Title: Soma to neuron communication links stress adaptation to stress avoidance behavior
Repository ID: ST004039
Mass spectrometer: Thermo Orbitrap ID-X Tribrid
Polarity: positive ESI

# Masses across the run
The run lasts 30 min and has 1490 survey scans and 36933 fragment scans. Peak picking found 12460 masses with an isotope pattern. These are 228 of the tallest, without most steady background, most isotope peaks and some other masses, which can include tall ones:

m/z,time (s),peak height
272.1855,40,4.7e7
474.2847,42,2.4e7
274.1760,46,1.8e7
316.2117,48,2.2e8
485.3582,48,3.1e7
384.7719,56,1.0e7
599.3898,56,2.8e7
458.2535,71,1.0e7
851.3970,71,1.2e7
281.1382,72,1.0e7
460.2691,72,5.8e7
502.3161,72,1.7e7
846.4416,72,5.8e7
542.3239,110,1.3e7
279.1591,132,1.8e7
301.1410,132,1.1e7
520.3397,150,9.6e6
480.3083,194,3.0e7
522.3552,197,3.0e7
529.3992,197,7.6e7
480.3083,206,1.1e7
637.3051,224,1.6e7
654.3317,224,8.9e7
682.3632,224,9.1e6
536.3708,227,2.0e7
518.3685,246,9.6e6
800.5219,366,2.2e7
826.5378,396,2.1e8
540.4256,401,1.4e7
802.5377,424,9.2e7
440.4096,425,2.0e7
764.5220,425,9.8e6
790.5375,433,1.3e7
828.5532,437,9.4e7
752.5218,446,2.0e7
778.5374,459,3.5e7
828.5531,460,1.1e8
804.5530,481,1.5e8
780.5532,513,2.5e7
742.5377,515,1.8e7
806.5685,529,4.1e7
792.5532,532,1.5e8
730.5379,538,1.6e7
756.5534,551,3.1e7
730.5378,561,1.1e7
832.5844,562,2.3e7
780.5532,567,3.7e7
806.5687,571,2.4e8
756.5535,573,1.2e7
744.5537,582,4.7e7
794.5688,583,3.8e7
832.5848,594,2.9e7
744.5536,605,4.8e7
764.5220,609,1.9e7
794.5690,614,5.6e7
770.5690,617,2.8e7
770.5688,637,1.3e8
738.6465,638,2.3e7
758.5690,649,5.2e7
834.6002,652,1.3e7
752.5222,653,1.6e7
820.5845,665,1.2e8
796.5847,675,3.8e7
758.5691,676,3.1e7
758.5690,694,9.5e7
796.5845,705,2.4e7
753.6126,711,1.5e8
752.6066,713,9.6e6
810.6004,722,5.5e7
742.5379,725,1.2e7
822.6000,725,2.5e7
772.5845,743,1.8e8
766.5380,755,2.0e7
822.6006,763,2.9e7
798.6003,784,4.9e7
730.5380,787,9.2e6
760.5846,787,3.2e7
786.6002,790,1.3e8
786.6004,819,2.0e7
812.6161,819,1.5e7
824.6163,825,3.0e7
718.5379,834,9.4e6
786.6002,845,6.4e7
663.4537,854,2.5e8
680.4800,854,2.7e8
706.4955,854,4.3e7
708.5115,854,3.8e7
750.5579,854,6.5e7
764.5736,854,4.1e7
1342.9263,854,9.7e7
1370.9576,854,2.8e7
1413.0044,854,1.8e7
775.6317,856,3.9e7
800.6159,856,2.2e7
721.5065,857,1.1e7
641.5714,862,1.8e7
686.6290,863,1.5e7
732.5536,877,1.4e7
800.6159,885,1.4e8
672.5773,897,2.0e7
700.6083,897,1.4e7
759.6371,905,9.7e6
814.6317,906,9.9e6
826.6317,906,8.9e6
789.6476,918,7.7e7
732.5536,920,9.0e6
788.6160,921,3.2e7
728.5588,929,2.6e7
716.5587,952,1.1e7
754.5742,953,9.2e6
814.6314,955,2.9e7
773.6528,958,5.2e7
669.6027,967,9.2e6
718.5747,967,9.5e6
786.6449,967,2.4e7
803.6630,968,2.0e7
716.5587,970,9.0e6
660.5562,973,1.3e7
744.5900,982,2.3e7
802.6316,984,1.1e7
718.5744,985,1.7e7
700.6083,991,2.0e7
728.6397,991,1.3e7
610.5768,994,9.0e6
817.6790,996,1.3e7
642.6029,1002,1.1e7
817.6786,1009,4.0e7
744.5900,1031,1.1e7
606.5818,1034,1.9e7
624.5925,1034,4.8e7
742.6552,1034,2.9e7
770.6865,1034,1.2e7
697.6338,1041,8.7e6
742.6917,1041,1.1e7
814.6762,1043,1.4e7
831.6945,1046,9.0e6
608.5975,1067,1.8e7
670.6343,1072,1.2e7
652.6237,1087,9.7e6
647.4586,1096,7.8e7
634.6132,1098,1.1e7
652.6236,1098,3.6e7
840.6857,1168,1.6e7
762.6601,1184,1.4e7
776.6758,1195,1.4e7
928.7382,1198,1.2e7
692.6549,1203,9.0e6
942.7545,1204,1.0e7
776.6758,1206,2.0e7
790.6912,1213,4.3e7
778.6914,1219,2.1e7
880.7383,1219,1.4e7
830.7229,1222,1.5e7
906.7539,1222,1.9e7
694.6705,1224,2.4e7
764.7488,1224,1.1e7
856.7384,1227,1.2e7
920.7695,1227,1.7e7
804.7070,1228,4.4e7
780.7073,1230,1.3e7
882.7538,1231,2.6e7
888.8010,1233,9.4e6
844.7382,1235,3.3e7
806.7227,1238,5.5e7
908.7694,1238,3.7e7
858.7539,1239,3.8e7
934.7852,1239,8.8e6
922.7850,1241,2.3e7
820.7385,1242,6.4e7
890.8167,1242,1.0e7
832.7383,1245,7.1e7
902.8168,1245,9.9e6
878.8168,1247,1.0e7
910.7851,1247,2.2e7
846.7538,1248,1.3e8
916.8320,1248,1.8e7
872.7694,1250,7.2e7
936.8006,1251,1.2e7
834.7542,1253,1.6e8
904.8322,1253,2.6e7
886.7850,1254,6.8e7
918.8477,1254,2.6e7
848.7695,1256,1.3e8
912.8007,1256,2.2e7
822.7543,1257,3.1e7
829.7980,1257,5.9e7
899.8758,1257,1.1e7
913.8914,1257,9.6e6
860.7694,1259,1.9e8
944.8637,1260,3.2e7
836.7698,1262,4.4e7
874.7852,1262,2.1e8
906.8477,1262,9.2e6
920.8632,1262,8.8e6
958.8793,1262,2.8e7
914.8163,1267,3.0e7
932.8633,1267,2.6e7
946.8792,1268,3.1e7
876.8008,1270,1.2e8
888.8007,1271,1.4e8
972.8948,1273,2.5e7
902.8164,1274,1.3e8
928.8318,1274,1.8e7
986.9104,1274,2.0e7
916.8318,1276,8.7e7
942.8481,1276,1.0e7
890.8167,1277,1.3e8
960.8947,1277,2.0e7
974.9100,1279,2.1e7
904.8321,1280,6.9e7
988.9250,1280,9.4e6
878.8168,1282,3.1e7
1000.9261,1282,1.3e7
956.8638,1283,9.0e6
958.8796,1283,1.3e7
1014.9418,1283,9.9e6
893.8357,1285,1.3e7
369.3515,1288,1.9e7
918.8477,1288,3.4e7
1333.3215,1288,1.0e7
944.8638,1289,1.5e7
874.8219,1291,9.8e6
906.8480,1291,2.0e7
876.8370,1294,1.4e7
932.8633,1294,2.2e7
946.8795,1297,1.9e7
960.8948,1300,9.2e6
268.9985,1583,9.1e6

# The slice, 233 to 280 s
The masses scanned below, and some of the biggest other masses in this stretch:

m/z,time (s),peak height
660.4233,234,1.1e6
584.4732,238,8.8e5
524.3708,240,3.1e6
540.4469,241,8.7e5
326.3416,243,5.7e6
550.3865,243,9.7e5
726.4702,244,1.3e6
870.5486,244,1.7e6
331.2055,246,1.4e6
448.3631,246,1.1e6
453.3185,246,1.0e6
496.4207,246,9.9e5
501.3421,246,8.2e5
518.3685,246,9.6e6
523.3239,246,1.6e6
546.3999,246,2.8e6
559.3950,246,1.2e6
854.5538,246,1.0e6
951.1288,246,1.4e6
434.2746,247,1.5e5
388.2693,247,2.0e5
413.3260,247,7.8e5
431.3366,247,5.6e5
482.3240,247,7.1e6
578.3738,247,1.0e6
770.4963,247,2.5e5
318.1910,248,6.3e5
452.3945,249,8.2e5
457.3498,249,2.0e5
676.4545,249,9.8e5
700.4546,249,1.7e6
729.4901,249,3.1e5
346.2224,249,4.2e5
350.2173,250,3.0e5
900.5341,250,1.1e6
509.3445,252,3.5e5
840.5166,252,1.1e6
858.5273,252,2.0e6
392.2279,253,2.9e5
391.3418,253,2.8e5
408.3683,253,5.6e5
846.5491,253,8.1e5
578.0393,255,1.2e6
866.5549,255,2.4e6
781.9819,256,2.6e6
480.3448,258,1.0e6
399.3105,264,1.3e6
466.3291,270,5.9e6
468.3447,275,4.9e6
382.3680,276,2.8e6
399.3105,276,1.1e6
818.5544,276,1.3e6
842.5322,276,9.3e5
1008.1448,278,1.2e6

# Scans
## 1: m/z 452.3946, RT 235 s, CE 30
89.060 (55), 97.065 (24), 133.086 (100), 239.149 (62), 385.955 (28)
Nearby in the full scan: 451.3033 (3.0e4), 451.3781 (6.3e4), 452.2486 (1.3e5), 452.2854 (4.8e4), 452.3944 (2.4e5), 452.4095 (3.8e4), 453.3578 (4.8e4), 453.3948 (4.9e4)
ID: C24H54NO6+; most likely C24H50O6 as [M+NH4]+. No structure assigned. The spectrum may be mixed.
Peaks:
- m/z 239.149 C10H23O6+
- m/z 97.065 C6H9O+
Ranked candidates for C24H50O6 [M+NH4]+:
- CCCCCCCCCCCCCCOCCOCCOCCOCCOCCO, p=26%
- none of these, p=74%

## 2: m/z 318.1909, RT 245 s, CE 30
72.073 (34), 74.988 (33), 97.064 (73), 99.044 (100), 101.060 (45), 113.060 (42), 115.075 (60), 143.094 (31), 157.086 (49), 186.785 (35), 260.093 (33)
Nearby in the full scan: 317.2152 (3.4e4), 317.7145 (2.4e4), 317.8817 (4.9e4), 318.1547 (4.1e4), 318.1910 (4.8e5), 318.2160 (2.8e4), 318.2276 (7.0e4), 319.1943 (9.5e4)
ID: Tentative composition C15H28NO6+.
Peaks:
- m/z 157.086 C8H13O3+
- m/z 115.075 C6H11O2+
- m/z 113.060 C6H9O2+
- m/z 101.060 C5H9O2+
- m/z 99.044 C5H7O2+
- m/z 97.064 C6H9O+

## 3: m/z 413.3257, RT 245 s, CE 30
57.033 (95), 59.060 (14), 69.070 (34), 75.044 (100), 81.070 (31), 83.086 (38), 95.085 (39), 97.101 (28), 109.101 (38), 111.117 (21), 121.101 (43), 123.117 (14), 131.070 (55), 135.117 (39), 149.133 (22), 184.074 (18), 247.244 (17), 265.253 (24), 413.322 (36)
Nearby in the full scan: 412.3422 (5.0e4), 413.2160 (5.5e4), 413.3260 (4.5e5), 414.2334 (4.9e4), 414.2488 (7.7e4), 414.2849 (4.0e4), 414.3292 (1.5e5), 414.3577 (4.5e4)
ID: C24H45O5+; most likely C24H44O5 as [M+H]+. No structure assigned.
Peaks:
- m/z 413.322 precursor
- m/z 265.253 C18H33O+
- m/z 149.133 C11H17+
- m/z 135.117 C10H15+
- m/z 131.070 C6H11O3+
- m/z 123.117 C9H15+
- m/z 121.101 C9H13+
- m/z 111.117 C8H15+
- m/z 109.101 C8H13+
- m/z 97.101 C7H13+
- m/z 95.085 C7H11+
- m/z 83.086 C6H11+
- m/z 81.070 C6H9+
- m/z 75.044 C3H7O2+
- m/z 69.070 C5H9+
- m/z 57.033 C3H5O+

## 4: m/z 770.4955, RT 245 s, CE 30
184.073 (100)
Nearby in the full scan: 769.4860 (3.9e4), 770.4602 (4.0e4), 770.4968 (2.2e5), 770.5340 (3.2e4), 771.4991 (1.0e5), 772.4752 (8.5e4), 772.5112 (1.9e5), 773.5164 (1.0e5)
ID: Likely the lipid PS 35:4 (C41H72NO10P, [M+H]+).
Peaks:
- m/z 184.073 C5H15NO4P+

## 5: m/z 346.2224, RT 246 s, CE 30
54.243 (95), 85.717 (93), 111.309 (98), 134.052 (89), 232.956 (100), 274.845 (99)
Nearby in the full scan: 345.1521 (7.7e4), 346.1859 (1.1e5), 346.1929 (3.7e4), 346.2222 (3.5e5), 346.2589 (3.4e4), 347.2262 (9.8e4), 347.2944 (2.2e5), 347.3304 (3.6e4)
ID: Tentative composition C17H32NO6+. This scan alone may not settle the call. Some main peaks are unassigned, so the spectrum may be mixed.

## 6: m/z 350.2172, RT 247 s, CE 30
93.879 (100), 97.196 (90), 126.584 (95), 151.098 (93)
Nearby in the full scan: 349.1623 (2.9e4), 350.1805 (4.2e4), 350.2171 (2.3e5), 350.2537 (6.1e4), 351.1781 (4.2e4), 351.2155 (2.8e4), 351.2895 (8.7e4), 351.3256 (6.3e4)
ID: Tentative composition C16H32NO7+. This scan alone may not settle the call. Some main peaks are unassigned, so the spectrum may be mixed.

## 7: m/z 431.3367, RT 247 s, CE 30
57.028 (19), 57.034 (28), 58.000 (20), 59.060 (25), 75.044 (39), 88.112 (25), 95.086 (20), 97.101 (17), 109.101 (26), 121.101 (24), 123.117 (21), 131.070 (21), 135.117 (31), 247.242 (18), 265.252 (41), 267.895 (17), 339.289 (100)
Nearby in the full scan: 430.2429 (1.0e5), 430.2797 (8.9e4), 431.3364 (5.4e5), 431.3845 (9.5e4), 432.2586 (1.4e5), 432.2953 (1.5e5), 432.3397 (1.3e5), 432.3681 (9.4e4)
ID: C24H47O6+; most likely C24H46O6 as [M+H]+. No structure assigned. Class: Glycerolipids.
Peaks:
- m/z 339.289 C21H39O3+ (loss of C3H8O3)
- m/z 265.252 C18H33O+
- m/z 135.117 C10H15+
- m/z 131.070 C6H11O3+
- m/z 123.117 C9H15+
- m/z 121.101 C9H13+
- m/z 109.101 C8H13+
- m/z 97.101 C7H13+
- m/z 95.086 C7H11+
- m/z 75.044 C3H7O2+
- m/z 57.034 C3H5O+
Ranked candidates for C24H46O6 [M+H]+:
- Diglyceryl monooleate, CCCCCCCCC=CCCCCCCCC(=O)OCC(O)COCC(O)CO, p=28%
- CCCCCCCCC=CCCCCCCCC(=O)OC(CO)COCC(O)CO, p=3%
- none of these, p=69%

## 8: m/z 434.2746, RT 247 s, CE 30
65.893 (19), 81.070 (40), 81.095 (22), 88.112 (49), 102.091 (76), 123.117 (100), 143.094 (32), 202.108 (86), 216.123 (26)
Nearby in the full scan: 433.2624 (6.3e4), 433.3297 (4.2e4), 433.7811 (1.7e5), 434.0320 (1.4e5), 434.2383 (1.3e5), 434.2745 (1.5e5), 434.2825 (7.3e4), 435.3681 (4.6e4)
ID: Low-mass fragments fit 123.117 C9H15+, 102.091 C5H12NO+, 88.112 C5H14N+, 81.070 C6H9+. The spectrum may be mixed.

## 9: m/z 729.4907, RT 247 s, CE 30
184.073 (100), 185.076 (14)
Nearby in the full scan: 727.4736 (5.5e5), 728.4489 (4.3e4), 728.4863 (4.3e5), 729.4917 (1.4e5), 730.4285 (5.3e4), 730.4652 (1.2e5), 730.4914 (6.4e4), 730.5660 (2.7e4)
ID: Unassigned.

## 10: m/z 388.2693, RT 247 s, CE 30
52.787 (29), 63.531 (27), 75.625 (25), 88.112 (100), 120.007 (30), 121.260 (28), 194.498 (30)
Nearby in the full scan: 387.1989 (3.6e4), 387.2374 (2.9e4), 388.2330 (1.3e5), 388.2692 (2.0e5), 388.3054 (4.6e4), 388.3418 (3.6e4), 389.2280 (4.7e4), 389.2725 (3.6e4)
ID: Tentative composition C20H38NO6+. Another ion of the same compound would help confirm this. Some main peaks are unassigned, so the spectrum may be mixed. The spectrum may be mixed.

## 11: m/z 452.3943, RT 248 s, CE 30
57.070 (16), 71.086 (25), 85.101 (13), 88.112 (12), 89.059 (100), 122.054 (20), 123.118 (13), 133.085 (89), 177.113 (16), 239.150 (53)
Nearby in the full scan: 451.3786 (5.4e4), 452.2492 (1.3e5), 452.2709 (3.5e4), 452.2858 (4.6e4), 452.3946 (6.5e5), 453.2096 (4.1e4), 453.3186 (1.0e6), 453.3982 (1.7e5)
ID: [M+NH4]+ of C24H50O6; probably CCCCCCCCCCCCCCOCCOCCOCCOCCOCCO or a near isomer. Class: Organooxygen compounds.
Peaks:
- m/z 85.101 C6H13+
- m/z 71.086 C5H11+
- m/z 57.070 C4H9+

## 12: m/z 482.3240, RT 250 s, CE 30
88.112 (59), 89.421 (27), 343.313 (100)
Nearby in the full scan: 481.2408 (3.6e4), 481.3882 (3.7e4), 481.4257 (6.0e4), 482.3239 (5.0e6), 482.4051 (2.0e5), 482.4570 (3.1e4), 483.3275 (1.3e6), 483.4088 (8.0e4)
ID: The ion is C23H49NO7P+. Class: Glycerophospholipids. Another ion of the same compound would help confirm this.
Peaks:
- m/z 88.112 C5H14N+

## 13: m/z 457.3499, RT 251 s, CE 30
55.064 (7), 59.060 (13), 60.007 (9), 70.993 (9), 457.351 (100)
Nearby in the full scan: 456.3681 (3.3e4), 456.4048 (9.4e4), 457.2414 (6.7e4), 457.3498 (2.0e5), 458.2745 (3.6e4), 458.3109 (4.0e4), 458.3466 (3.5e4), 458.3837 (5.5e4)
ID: Appears at about the same time as scan 11, and together they fit one molecule, C24H50O6, as [M+NH4]+ there and [M+Na]+ here. The ion is then C24H50NaO6+.

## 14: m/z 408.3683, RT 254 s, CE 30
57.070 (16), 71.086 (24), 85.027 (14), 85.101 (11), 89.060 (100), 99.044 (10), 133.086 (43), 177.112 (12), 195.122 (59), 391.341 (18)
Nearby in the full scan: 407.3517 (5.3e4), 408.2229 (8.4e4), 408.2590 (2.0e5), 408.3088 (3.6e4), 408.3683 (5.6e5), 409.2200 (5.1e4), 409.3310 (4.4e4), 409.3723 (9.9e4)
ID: Tentatively 2-[2-[2-(2-tetradecoxyethoxy)ethoxy]ethoxy]ethanol, CCCCCCCCCCCCCCOCCOCCOCCOCCO or a related isomer (C22H46O5, [M+NH4]+). Class: Organooxygen compounds.
Peaks:
- m/z 391.341 C22H47O5+ (loss of NH3)
- m/z 195.122 C8H19O5+
- m/z 99.044 C5H7O2+
- m/z 85.101 C6H13+
- m/z 85.027 C4H5O2+
- m/z 71.086 C5H11+
- m/z 57.070 C4H9+

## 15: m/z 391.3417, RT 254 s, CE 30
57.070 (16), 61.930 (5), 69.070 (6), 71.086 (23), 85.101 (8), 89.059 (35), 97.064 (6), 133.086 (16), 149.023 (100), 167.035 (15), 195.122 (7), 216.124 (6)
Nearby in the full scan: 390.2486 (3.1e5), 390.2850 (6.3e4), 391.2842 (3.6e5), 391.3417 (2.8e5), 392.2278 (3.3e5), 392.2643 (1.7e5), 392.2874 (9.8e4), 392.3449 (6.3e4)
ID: Appears at about the same time as scan 14, and together they fit one molecule, C22H46O5, as [M+NH4]+ there and [M+H]+ here. The ion is then C22H47O5+.

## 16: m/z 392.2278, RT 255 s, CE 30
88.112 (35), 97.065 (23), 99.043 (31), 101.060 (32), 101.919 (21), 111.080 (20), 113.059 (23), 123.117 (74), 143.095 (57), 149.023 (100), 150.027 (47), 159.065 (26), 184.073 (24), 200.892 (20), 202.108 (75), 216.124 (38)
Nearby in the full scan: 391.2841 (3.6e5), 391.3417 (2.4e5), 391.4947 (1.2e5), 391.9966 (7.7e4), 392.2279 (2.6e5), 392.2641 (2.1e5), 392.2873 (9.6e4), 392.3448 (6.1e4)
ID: Tentative composition C18H34NO8+. The call may need more than this one scan. The spectrum may be mixed.
Peaks:
- m/z 202.108 C9H16NO4+
- m/z 159.065 C7H11O4+
- m/z 149.023 C8H5O3+
- m/z 123.117 C9H15+
- m/z 113.059 C6H9O2+
- m/z 111.080 C7H11O+
- m/z 101.060 C5H9O2+
- m/z 99.043 C5H7O2+
- m/z 97.065 C6H9O+

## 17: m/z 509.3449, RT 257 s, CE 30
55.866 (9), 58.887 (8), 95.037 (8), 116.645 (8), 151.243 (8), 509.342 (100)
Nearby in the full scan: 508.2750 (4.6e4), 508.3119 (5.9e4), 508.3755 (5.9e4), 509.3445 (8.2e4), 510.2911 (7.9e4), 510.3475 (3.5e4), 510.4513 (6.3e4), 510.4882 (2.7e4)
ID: The ion is C27H50NaO7+. Another ion of the same compound would help confirm this.

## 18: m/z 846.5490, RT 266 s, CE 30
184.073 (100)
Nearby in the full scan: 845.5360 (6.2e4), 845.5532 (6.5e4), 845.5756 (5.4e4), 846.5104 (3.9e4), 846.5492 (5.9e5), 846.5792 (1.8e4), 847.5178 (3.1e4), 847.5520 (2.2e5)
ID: Tentative composition C44H81NO12P+.
Peaks:
- m/z 184.073 C5H15NO4P+

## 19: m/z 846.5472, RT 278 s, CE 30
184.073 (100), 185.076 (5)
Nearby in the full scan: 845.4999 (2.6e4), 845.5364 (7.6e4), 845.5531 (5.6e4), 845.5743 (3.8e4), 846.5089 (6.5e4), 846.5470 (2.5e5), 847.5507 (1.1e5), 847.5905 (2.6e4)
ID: Tentative composition C44H81NO12P+.
Peaks:
- m/z 184.073 C5H15NO4P+

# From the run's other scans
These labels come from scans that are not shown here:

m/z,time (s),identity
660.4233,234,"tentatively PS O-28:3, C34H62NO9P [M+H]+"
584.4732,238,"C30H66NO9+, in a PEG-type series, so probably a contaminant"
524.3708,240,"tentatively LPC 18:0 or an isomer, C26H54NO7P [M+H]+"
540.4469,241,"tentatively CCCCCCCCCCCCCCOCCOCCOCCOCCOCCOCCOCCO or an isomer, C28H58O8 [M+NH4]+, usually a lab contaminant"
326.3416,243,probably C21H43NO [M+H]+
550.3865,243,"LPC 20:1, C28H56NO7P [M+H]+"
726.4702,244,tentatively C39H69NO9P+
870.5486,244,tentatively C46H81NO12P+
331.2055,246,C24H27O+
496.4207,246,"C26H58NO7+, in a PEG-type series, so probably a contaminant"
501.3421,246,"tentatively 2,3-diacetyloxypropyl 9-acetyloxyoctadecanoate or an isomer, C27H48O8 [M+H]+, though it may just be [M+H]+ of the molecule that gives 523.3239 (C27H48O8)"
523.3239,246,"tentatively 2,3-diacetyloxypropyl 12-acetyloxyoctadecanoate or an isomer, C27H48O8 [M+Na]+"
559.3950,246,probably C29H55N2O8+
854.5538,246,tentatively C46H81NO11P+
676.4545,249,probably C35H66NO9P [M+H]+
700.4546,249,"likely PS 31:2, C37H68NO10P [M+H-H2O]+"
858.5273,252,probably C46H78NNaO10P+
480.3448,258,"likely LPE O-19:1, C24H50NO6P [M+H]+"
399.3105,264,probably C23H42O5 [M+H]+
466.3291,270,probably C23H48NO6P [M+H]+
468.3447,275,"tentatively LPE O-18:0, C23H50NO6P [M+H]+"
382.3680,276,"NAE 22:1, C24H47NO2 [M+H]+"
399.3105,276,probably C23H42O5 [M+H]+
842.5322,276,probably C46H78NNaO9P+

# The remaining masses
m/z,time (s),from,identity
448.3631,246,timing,probably [M+NH4]+ of the molecule that gives 431.3366 (C24H46O6)
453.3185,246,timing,probably [M+Na]+ of the molecule that gives 431.3366 (C24H46O6)
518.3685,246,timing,probably [M+NH4]+ of the molecule that gives 523.3239 (C27H48O8)
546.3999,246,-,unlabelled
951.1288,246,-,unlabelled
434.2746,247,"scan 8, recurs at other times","unlabelled (perhaps background, or a peak's tail)"
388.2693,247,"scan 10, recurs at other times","tentatively C20H38NO6+ (the spectrum may be mixed) (perhaps background, or a peak's tail)"
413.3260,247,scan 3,probably C24H44O5 [M+H]+
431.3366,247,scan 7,probably C24H46O6 [M+H]+
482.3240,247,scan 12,probably C23H49NO7P+
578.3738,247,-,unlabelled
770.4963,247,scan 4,"likely PS 35:4, C41H72NO10P [M+H]+"
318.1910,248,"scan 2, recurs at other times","tentatively C15H28NO6+ (perhaps background, or a peak's tail)"
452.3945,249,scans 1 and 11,"likely CCCCCCCCCCCCCCOCCOCCOCCOCCOCCO or an isomer, C24H50O6 [M+NH4]+, usually a lab contaminant"
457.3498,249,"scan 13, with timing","probably [M+Na]+ of the molecule that gives 452.3945 (likely CCCCCCCCCCCCCCOCCOCCOCCOCCOCCO or an isomer), usually a lab contaminant"
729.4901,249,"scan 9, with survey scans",probably an isotope peak of 728.4863
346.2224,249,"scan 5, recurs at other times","tentatively C17H32NO6+ (the spectrum may be mixed) (perhaps background, or a peak's tail)"
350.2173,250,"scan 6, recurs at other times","tentatively C16H32NO7+ (the spectrum may be mixed) (perhaps background, or a peak's tail)"
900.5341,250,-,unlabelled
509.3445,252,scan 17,probably C27H50NaO7+
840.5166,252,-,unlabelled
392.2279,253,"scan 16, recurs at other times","tentatively C18H34NO8+ (the spectrum may be mixed) (perhaps background, or a peak's tail)"
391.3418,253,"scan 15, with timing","probably [M+H]+ of the molecule that gives 408.3683 (C22H46O5), usually a lab contaminant"
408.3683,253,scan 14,"tentatively 2-[2-[2-(2-tetradecoxyethoxy)ethoxy]ethoxy]ethanol or an isomer, C22H46O5 [M+NH4]+, usually a lab contaminant"
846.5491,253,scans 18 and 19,tentatively C44H81NO12P+
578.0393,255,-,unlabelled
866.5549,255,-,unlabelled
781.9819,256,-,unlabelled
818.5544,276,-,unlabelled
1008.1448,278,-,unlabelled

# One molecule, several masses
- At 246 s, 2 masses probably come from one molecule, tentatively 2,3-diacetyloxypropyl 12-acetyloxyoctadecanoate or an isomer (C27H48O8): 523.3239 [M+Na]+ and 518.3685 [M+NH4]+.
- At 247 s, 3 masses probably come from one molecule, C24H46O6: 431.3366 [M+H]+, 453.3185 [M+Na]+ and 448.3631 [M+NH4]+.
- At 249 s, 2 masses probably come from one molecule, likely CCCCCCCCCCCCCCOCCOCCOCCOCCOCCO or an isomer (C24H50O6), usually a lab contaminant: 452.3945 [M+NH4]+ and 457.3498 [M+Na]+.
- At 253 s, 2 masses probably come from one molecule, tentatively 2-[2-[2-(2-tetradecoxyethoxy)ethoxy]ethoxy]ethanol or an isomer (C22H46O5), usually a lab contaminant: 408.3683 [M+NH4]+ and 391.3418 [M+H]+.